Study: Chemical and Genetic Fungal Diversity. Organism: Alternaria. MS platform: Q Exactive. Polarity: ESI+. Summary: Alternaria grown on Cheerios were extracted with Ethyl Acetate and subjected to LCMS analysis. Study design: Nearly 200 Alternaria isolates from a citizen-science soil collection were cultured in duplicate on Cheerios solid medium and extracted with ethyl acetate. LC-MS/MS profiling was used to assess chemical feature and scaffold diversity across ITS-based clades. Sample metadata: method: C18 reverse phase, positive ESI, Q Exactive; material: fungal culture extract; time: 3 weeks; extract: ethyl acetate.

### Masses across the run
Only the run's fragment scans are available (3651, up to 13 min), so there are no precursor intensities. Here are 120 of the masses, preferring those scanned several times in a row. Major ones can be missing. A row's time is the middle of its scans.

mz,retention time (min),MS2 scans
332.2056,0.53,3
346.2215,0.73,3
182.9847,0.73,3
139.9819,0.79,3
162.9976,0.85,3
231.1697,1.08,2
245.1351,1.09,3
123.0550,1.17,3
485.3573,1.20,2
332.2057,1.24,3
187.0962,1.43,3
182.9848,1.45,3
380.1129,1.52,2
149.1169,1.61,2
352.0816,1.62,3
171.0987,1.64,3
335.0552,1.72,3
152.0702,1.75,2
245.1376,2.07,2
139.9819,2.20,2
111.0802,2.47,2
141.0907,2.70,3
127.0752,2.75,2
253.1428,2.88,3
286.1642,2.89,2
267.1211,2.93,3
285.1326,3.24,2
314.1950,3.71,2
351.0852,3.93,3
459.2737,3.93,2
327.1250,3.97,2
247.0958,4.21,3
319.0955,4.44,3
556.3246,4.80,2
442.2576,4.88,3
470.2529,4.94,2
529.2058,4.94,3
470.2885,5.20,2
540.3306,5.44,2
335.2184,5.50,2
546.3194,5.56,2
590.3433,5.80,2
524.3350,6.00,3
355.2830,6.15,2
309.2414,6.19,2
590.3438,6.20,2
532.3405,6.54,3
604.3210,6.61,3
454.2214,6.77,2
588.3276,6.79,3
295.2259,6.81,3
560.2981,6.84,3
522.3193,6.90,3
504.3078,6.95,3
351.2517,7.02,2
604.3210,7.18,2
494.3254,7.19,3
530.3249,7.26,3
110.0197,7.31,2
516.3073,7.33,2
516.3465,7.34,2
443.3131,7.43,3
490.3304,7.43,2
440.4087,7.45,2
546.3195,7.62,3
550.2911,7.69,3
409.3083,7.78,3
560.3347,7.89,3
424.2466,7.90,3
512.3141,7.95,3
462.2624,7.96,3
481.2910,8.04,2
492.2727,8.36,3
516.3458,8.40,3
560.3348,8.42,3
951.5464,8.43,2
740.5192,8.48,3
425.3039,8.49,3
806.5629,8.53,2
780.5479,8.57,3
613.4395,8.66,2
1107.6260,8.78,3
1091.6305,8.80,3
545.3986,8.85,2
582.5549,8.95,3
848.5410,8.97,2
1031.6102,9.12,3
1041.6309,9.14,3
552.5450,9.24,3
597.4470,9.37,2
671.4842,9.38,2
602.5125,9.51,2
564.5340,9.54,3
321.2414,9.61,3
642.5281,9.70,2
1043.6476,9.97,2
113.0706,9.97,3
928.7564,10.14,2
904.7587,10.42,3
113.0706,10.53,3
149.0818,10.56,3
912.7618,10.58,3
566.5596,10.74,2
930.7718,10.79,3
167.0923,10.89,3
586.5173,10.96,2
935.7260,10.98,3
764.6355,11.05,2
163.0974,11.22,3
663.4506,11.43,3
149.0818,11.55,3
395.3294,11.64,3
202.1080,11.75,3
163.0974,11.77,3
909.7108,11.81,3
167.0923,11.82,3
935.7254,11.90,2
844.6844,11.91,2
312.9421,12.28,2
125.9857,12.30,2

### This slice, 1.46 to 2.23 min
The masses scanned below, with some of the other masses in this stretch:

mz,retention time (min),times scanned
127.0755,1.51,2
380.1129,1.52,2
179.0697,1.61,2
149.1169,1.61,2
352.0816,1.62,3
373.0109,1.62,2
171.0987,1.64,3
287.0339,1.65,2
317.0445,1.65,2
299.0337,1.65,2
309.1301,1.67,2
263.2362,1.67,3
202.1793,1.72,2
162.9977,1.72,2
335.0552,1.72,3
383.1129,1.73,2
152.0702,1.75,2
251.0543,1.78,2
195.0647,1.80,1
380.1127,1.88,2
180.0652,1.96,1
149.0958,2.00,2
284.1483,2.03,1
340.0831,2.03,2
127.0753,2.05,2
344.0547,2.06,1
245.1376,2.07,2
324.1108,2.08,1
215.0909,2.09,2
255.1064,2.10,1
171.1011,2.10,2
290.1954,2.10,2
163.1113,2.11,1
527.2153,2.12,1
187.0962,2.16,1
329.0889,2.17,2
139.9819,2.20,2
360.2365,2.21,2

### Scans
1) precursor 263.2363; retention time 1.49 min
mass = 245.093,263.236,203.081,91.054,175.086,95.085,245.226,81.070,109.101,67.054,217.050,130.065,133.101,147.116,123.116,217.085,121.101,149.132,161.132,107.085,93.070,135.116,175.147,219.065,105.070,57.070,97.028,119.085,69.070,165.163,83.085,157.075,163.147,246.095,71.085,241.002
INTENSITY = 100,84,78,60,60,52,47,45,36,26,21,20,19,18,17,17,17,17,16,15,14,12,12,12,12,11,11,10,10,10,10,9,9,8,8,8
Composition C18H31O+; not identified further.
Assigned peaks:
  57.070 = C4H9+
  67.054 = C5H7+
  69.070 = C5H9+
  71.085 = C5H11+
  81.070 = C6H9+
  83.085 = C6H11+
  91.054 = C7H7+
  93.070 = C7H9+
  95.085 = C7H11+
  105.070 = C8H9+
  107.085 = C8H11+
  109.101 = C8H13+
  119.085 = C9H11+
  123.116 = C9H15+
  135.116 = C10H15+
  149.132 = C11H17+
  161.132 = C12H17+
  163.147 = C12H19+
  165.163 = C12H21+ (loss of C6H10O)
  175.147 = C13H19+ (loss of C5H12O)
  245.226 = C18H29+ (loss of H2O)
  263.236 = C18H31O+ precursor

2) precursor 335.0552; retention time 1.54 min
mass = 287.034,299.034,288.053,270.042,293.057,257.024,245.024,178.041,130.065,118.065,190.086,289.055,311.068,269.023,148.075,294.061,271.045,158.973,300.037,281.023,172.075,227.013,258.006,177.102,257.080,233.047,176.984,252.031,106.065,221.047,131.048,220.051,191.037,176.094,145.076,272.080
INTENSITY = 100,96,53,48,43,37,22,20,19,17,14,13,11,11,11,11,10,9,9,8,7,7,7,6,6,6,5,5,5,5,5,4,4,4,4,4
Ion C13H17Cl2N2O4+, likely [M+H]+ of C13H16Cl2N2O4; structure open. Class: Benzene and substituted derivatives.
Candidates for C13H16Cl2N2O4 [M+H]+, with the chance of each:
  0.50 CC(=O)Nc1ccc(C(O)C(CO)NC(=O)C(Cl)Cl)cc1
  0.50 not listed
Assigned peaks:
  106.065 = C7H8N+
  118.065 = C8H8N+
  130.065 = C9H8N+
  131.048 = C9H7O+
  148.075 = C9H10NO+
  172.075 = C11H10NO+
  177.102 = C10H13N2O+
  178.041 = C10H9ClN+
  190.086 = C11H12NO2+
  191.037 = C10H8ClN2+
  220.051 = C12H11ClNO+
  221.047 = C11H10ClN2O+
  227.013 = C10H9Cl2N2+
  233.047 = C12H10ClN2O+
  245.024 = C10H11Cl2N2O+ (loss of C3H6O3)
  257.024 = C11H11Cl2N2O+ (loss of C2H6O3)
  269.023 = C12H11Cl2N2O+
  281.023 = C13H11Cl2N2O+ (loss of 3 H2O)
  287.034 = C12H13Cl2N2O2+ (loss of CH4O2)
  293.057 = C12H17Cl2NO3+•
  299.034 = C13H13Cl2N2O2+ (loss of 2 H2O)

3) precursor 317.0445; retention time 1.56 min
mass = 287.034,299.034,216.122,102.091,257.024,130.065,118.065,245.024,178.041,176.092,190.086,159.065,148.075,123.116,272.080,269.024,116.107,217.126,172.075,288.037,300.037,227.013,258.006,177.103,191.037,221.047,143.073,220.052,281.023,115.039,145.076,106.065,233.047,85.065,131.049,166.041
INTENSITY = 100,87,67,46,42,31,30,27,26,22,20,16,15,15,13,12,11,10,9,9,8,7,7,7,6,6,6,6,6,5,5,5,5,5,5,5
Elutes with scan 2, and together they fit one molecule, C13H16Cl2N2O4, as [M+H]+ there and [M+H-H2O]+ here. So this ion is probably C13H15Cl2N2O3+.
Assigned peaks:
  85.065 = C5H9O+
  102.091 = C5H12NO+
  106.065 = C7H8N+
  115.039 = C5H7O3+
  118.065 = C8H8N+
  123.116 = C9H15+
  130.065 = C9H8N+
  131.049 = C9H7O+
  145.076 = C9H9N2+
  148.075 = C9H10NO+
  166.041 = C9H9ClN+
  172.075 = C11H10NO+
  178.041 = C10H9ClN+
  190.086 = C11H12NO2+
  191.037 = C10H8ClN2+
  220.052 = C12H11ClNO+ (loss of CH4ClNO2)
  221.047 = C11H10ClN2O+ (loss of C2H5ClO2)
  227.013 = C10H9Cl2N2+ (loss of C3H6O3)
  233.047 = C12H10ClN2O+
  245.024 = C10H11Cl2N2O+ (loss of C3H4O2)
  257.024 = C11H11Cl2N2O+ (loss of C2H4O2)
  269.024 = C12H11Cl2N2O+ (loss of CH4O2)
  281.023 = C13H11Cl2N2O+ (loss of 2 H2O)
  287.034 = C12H13Cl2N2O2+ (loss of CH2O)
  299.034 = C13H13Cl2N2O2+ (loss of H2O)

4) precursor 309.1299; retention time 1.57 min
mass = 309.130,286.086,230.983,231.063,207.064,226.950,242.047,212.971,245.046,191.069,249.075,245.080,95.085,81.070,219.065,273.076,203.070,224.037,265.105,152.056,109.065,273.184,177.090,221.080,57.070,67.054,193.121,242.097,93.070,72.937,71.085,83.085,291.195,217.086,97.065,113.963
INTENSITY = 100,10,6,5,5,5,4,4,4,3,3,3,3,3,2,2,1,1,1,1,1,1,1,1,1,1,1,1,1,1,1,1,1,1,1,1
Ion formula probably C14H22NaO6+. This ion alone may not settle the call.

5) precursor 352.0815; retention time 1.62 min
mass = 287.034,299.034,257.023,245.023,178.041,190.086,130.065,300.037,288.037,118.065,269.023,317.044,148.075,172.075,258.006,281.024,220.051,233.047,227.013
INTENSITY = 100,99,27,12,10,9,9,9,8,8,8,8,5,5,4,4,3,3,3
Tentatively CC(=O)Nc1ccc(C(O)C(CO)NC(=O)C(Cl)Cl)cc1 (C13H16Cl2N2O4, [M+NH4]+). Class: Benzene and substituted derivatives.
Candidates for C13H16Cl2N2O4 [M+NH4]+, with the chance of each:
  0.67 CC(=O)Nc1ccc(C(O)C(CO)NC(=O)C(Cl)Cl)cc1
  0.03 CC(=O)Nc1cccc(C(O)C(CO)NC(=O)C(Cl)Cl)c1 (in silico)
  0.30 not listed
Assigned peaks:
  118.065 = C8H8N+
  130.065 = C9H8N+
  148.075 = C9H10NO+
  172.075 = C11H10NO+
  178.041 = C10H9ClN+
  190.086 = C11H12NO2+
  245.023 = C10H11Cl2N2O+
  257.023 = C11H11Cl2N2O+
  269.023 = C12H11Cl2N2O+
  281.024 = C13H11Cl2N2O+
  287.034 = C12H13Cl2N2O2+
  299.034 = C13H13Cl2N2O2+ (loss of 2 H2O + NH3)
  317.044 = C13H15Cl2N2O3+ (loss of H2O + NH3)

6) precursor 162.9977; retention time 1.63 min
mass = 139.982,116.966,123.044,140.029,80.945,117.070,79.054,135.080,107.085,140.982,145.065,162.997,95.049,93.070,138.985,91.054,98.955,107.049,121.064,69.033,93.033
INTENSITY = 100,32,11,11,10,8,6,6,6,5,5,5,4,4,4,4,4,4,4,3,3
Reads as inorganic or metal-containing ion. A better scan would help confirm this.

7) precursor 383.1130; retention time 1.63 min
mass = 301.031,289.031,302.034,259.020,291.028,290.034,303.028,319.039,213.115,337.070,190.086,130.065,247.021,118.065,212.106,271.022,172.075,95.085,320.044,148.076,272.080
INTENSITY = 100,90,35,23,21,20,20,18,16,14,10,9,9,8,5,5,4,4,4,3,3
Mass differences fit C2H6O to 337.070. Small ions: 130.065 C9H8N+, 118.065 C8H8N+.

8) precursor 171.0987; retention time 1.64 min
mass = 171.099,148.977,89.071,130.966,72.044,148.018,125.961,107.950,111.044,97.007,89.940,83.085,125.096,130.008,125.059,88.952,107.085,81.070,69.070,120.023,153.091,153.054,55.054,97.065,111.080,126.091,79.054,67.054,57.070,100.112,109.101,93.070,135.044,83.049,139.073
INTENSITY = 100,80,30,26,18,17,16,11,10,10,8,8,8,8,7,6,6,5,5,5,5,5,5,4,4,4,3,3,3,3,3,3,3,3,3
Small ions: 125.059 C7H9O2+, 111.044 C6H7O2+, 97.065 C6H9O+.

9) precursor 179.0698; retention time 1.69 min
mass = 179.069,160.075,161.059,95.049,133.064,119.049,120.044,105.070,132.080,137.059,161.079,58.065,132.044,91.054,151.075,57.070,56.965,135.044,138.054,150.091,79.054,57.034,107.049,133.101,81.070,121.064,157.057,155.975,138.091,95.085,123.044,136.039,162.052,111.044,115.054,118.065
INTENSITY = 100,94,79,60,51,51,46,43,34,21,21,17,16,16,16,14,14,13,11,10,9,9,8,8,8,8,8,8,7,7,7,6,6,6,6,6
Ion C10H11O3+, likely [M+H]+ of C10H10O3; structure open.
Assigned peaks:
  57.034 = C3H5O+
  79.054 = C6H7+
  81.070 = C6H9+ (loss of C4H2O3)
  91.054 = C7H7+ (loss of C3H4O3)
  95.049 = C6H7O+ (loss of C4H4O2)
  95.085 = C7H11+ (loss of C3O3)
  105.070 = C8H9+ (loss of C2H2O3)
  107.049 = C7H7O+ (loss of C3H4O2)
  111.044 = C6H7O2+ (loss of C4H4O)
  115.054 = C9H7+ (loss of CH2O2 + H2O)
  119.049 = C8H7O+ (loss of C2H4O2)
  121.064 = C8H9O+ (loss of C2H2O2)
  123.044 = C7H7O2+ (loss of C3H4O)
  133.064 = C9H9O+ (loss of CH2O2)
  135.044 = C8H7O2+ (loss of C2H4O)
  137.059 = C8H9O2+ (loss of C2H2O)
  151.075 = C9H11O2+ (loss of CO)
  161.059 = C10H9O2+ (loss of H2O)
  179.069 = C10H11O3+ precursor

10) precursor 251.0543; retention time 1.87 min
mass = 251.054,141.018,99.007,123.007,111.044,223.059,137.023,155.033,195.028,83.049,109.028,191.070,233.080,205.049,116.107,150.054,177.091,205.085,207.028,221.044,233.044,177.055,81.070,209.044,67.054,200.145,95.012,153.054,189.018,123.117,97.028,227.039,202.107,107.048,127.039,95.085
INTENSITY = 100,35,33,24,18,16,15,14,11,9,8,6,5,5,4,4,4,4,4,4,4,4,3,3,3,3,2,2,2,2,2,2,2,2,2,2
Composition C12H11O6+; not identified further.
Assigned peaks:
  67.054 = C5H7+
  83.049 = C5H7O+
  95.012 = C5H3O2+
  97.028 = C5H5O2+
  99.007 = C4H3O3+
  107.048 = C7H7O+
  109.028 = C6H5O2+
  111.044 = C6H7O2+
  127.039 = C6H7O3+
  137.023 = C7H5O3+
  141.018 = C6H5O4+
  153.054 = C8H9O3+ (loss of C4H2O3)
  155.033 = C7H7O4+ (loss of C5H4O2)
  177.055 = C10H9O3+ (loss of C2H2O3)
  195.028 = C9H7O5+ (loss of C3H4O)
  205.049 = C11H9O4+ (loss of CH2O2)
  207.028 = C10H7O5+ (loss of C2H4O)
  209.044 = C10H9O5+ (loss of C2H2O)
  221.044 = C11H9O5+ (loss of CH2O)
  223.059 = C11H11O5+ (loss of CO)
  233.044 = C12H9O5+ (loss of H2O)
  251.054 = C12H11O6+ precursor

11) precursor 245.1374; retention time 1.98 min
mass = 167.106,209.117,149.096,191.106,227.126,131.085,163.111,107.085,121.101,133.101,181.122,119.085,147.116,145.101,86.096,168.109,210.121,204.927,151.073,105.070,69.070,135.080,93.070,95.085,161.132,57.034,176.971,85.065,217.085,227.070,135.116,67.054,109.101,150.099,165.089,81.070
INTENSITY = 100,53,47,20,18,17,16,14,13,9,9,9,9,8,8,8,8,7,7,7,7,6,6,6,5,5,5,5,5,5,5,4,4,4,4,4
Ion C12H21O5+, likely [M+H]+ of C12H20O5; structure open.
Assigned peaks:
  57.034 = C3H5O+
  67.054 = C5H7+
  69.070 = C5H9+
  85.065 = C5H9O+
  93.070 = C7H9+
  95.085 = C7H11+
  105.070 = C8H9+
  107.085 = C8H11+
  109.101 = C8H13+
  119.085 = C9H11+
  131.085 = C10H11+
  135.080 = C9H11O+
  135.116 = C10H15+
  145.101 = C11H13+
  149.096 = C10H13O+
  163.111 = C11H15O+
  167.106 = C10H15O2+ (loss of C2H6O3)
  181.122 = C11H17O2+ (loss of CH2O2 + H2O)
  191.106 = C12H15O2+ (loss of 3 H2O)
  209.117 = C12H17O3+ (loss of 2 H2O)
  227.126 = C12H19O4+ (loss of H2O)

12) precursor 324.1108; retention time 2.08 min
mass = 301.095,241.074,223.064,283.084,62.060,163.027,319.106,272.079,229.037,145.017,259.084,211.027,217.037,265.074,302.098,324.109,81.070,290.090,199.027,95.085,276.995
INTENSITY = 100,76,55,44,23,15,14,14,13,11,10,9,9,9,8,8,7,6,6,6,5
Reads as metal adduct ion.

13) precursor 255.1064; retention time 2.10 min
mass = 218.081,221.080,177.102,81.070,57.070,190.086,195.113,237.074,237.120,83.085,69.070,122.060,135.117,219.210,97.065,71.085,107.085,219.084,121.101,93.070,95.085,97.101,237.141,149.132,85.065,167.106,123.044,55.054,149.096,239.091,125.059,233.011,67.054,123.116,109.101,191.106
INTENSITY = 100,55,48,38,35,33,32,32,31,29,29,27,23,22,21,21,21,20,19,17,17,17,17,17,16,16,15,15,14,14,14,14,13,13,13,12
Small ions: 149.132 C11H17+, 149.096 C10H13O+, 135.117 C10H15+, 125.059 C7H9O2+, 123.116 C9H15+, 122.060 C7H8NO+, 109.101 C8H13+, 107.085 C8H11+, 97.101 C7H13+, 97.065 C6H9O+, 95.085 C7H11+, 93.070 C7H9+, 85.065 C5H9O+, 83.085 C6H11+, 81.070 C6H9+, 71.085 C5H11+, 69.070 C5H9+, 67.054 C5H7+, 57.070 C4H9+, 55.054 C4H7+.

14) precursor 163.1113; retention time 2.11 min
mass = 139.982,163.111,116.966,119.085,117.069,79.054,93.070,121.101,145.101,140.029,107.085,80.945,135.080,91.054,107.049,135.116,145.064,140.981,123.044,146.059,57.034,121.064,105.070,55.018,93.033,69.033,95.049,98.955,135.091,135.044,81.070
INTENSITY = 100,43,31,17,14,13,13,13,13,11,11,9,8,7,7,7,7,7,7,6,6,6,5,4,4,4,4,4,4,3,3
Ion formula probably C11H15O+.

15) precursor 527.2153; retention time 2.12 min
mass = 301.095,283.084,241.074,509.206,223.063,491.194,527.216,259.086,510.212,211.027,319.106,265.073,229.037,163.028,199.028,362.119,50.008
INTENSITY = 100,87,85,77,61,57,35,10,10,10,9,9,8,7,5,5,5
Mass differences fit H2O to 509.206, 2 H2O to 491.194. Formula candidates: C23H35N4O8S+ 0.42.

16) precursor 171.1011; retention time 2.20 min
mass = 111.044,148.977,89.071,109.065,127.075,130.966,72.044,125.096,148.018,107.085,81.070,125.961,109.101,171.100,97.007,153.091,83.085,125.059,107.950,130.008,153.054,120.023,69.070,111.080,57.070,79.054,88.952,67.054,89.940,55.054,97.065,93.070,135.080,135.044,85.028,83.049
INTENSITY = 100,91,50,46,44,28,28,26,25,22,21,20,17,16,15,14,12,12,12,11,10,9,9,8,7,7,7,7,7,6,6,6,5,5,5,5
Ion C9H15O3+, likely [M+H]+ of C9H14O3; structure open.
Assigned peaks:
  55.054 = C4H7+
  57.070 = C4H9+
  67.054 = C5H7+
  69.070 = C5H9+
  79.054 = C6H7+ (loss of C3H8O3)
  81.070 = C6H9+ (loss of C3H6O3)
  83.049 = C5H7O+ (loss of C4H8O2)
  83.085 = C6H11+ (loss of C3H4O3)
  85.028 = C4H5O2+ (loss of C5H10O)
  93.070 = C7H9+ (loss of C2H6O3)
  97.065 = C6H9O+ (loss of C3H6O2)
  107.085 = C8H11+ (loss of CH2O2 + H2O)
  109.065 = C7H9O+ (loss of C2H6O2)
  109.101 = C8H13+ (loss of CH2O3)
  111.044 = C6H7O2+ (loss of C3H8O)
  111.080 = C7H11O+ (loss of C2H4O2)
  125.059 = C7H9O2+ (loss of C2H6O)
  125.096 = C8H13O+ (loss of CH2O2)
  127.075 = C7H11O2+ (loss of C2H4O)
  135.080 = C9H11O+ (loss of 2 H2O)
  153.091 = C9H13O2+ (loss of H2O)
  171.100 = C9H15O3+ precursor

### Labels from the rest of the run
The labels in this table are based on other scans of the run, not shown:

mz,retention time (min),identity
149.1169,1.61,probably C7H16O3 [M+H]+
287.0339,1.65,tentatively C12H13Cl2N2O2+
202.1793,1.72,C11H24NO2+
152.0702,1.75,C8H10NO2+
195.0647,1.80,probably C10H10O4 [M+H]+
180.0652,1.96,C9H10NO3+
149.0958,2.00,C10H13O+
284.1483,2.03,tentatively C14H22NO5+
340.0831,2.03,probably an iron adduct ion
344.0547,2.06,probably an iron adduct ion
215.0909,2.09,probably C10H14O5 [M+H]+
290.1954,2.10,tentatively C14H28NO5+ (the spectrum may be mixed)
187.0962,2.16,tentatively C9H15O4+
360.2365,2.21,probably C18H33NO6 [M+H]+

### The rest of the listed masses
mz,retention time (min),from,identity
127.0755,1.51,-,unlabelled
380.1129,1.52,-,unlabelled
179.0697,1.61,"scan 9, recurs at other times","probably C10H10O3 [M+H]+ (perhaps background, or a peak's tail)"
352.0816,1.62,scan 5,"tentatively CC(=O)Nc1ccc(C(O)C(CO)NC(=O)C(Cl)Cl)cc1, C13H16Cl2N2O4 [M+NH4]+"
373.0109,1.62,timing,probably [M+K]+ of the molecule that gives 352.0816 (tentatively CC(=O)Nc1ccc(C(O)C(CO)NC(=O)C(Cl)Cl)cc1)
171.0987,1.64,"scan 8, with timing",probably [M+Na]+ of the molecule that gives 149.1169 (C7H16O3)
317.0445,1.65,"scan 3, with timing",probably [M+H-H2O]+ of the molecule that gives 352.0816 (tentatively CC(=O)Nc1ccc(C(O)C(CO)NC(=O)C(Cl)Cl)cc1)
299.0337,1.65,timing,probably [M+H-2H2O]+ of the molecule that gives 352.0816 (tentatively CC(=O)Nc1ccc(C(O)C(CO)NC(=O)C(Cl)Cl)cc1)
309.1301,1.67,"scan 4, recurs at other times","tentatively C14H22NaO6+ (perhaps background, or a peak's tail)"
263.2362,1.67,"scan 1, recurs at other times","C18H31O+ (perhaps background, or a peak's tail)"
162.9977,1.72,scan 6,probably an inorganic or metal-containing ion
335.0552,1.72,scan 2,probably C13H16Cl2N2O4 [M+H]+
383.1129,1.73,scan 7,unlabelled
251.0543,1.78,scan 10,C12H11O6+
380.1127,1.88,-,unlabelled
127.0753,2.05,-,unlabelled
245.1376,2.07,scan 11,probably C12H20O5 [M+H]+
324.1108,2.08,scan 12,probably a metal adduct ion
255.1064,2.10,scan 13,unlabelled
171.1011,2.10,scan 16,probably C9H14O3 [M+H]+
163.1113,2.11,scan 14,tentatively C11H15O+
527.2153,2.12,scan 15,unlabelled
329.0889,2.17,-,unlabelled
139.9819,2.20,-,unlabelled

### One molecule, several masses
- At 1.61 min, 2 masses probably come from one molecule, C7H16O3: 149.1169 [M+H]+ and 171.0987 [M+Na]+.
- At 1.62 min, 4 masses probably come from one molecule, tentatively CC(=O)Nc1ccc(C(O)C(CO)NC(=O)C(Cl)Cl)cc1 (C13H16Cl2N2O4): 352.0816 [M+NH4]+, 373.0109 [M+K]+, 317.0445 [M+H-H2O]+ and 299.0337 [M+H-2H2O]+.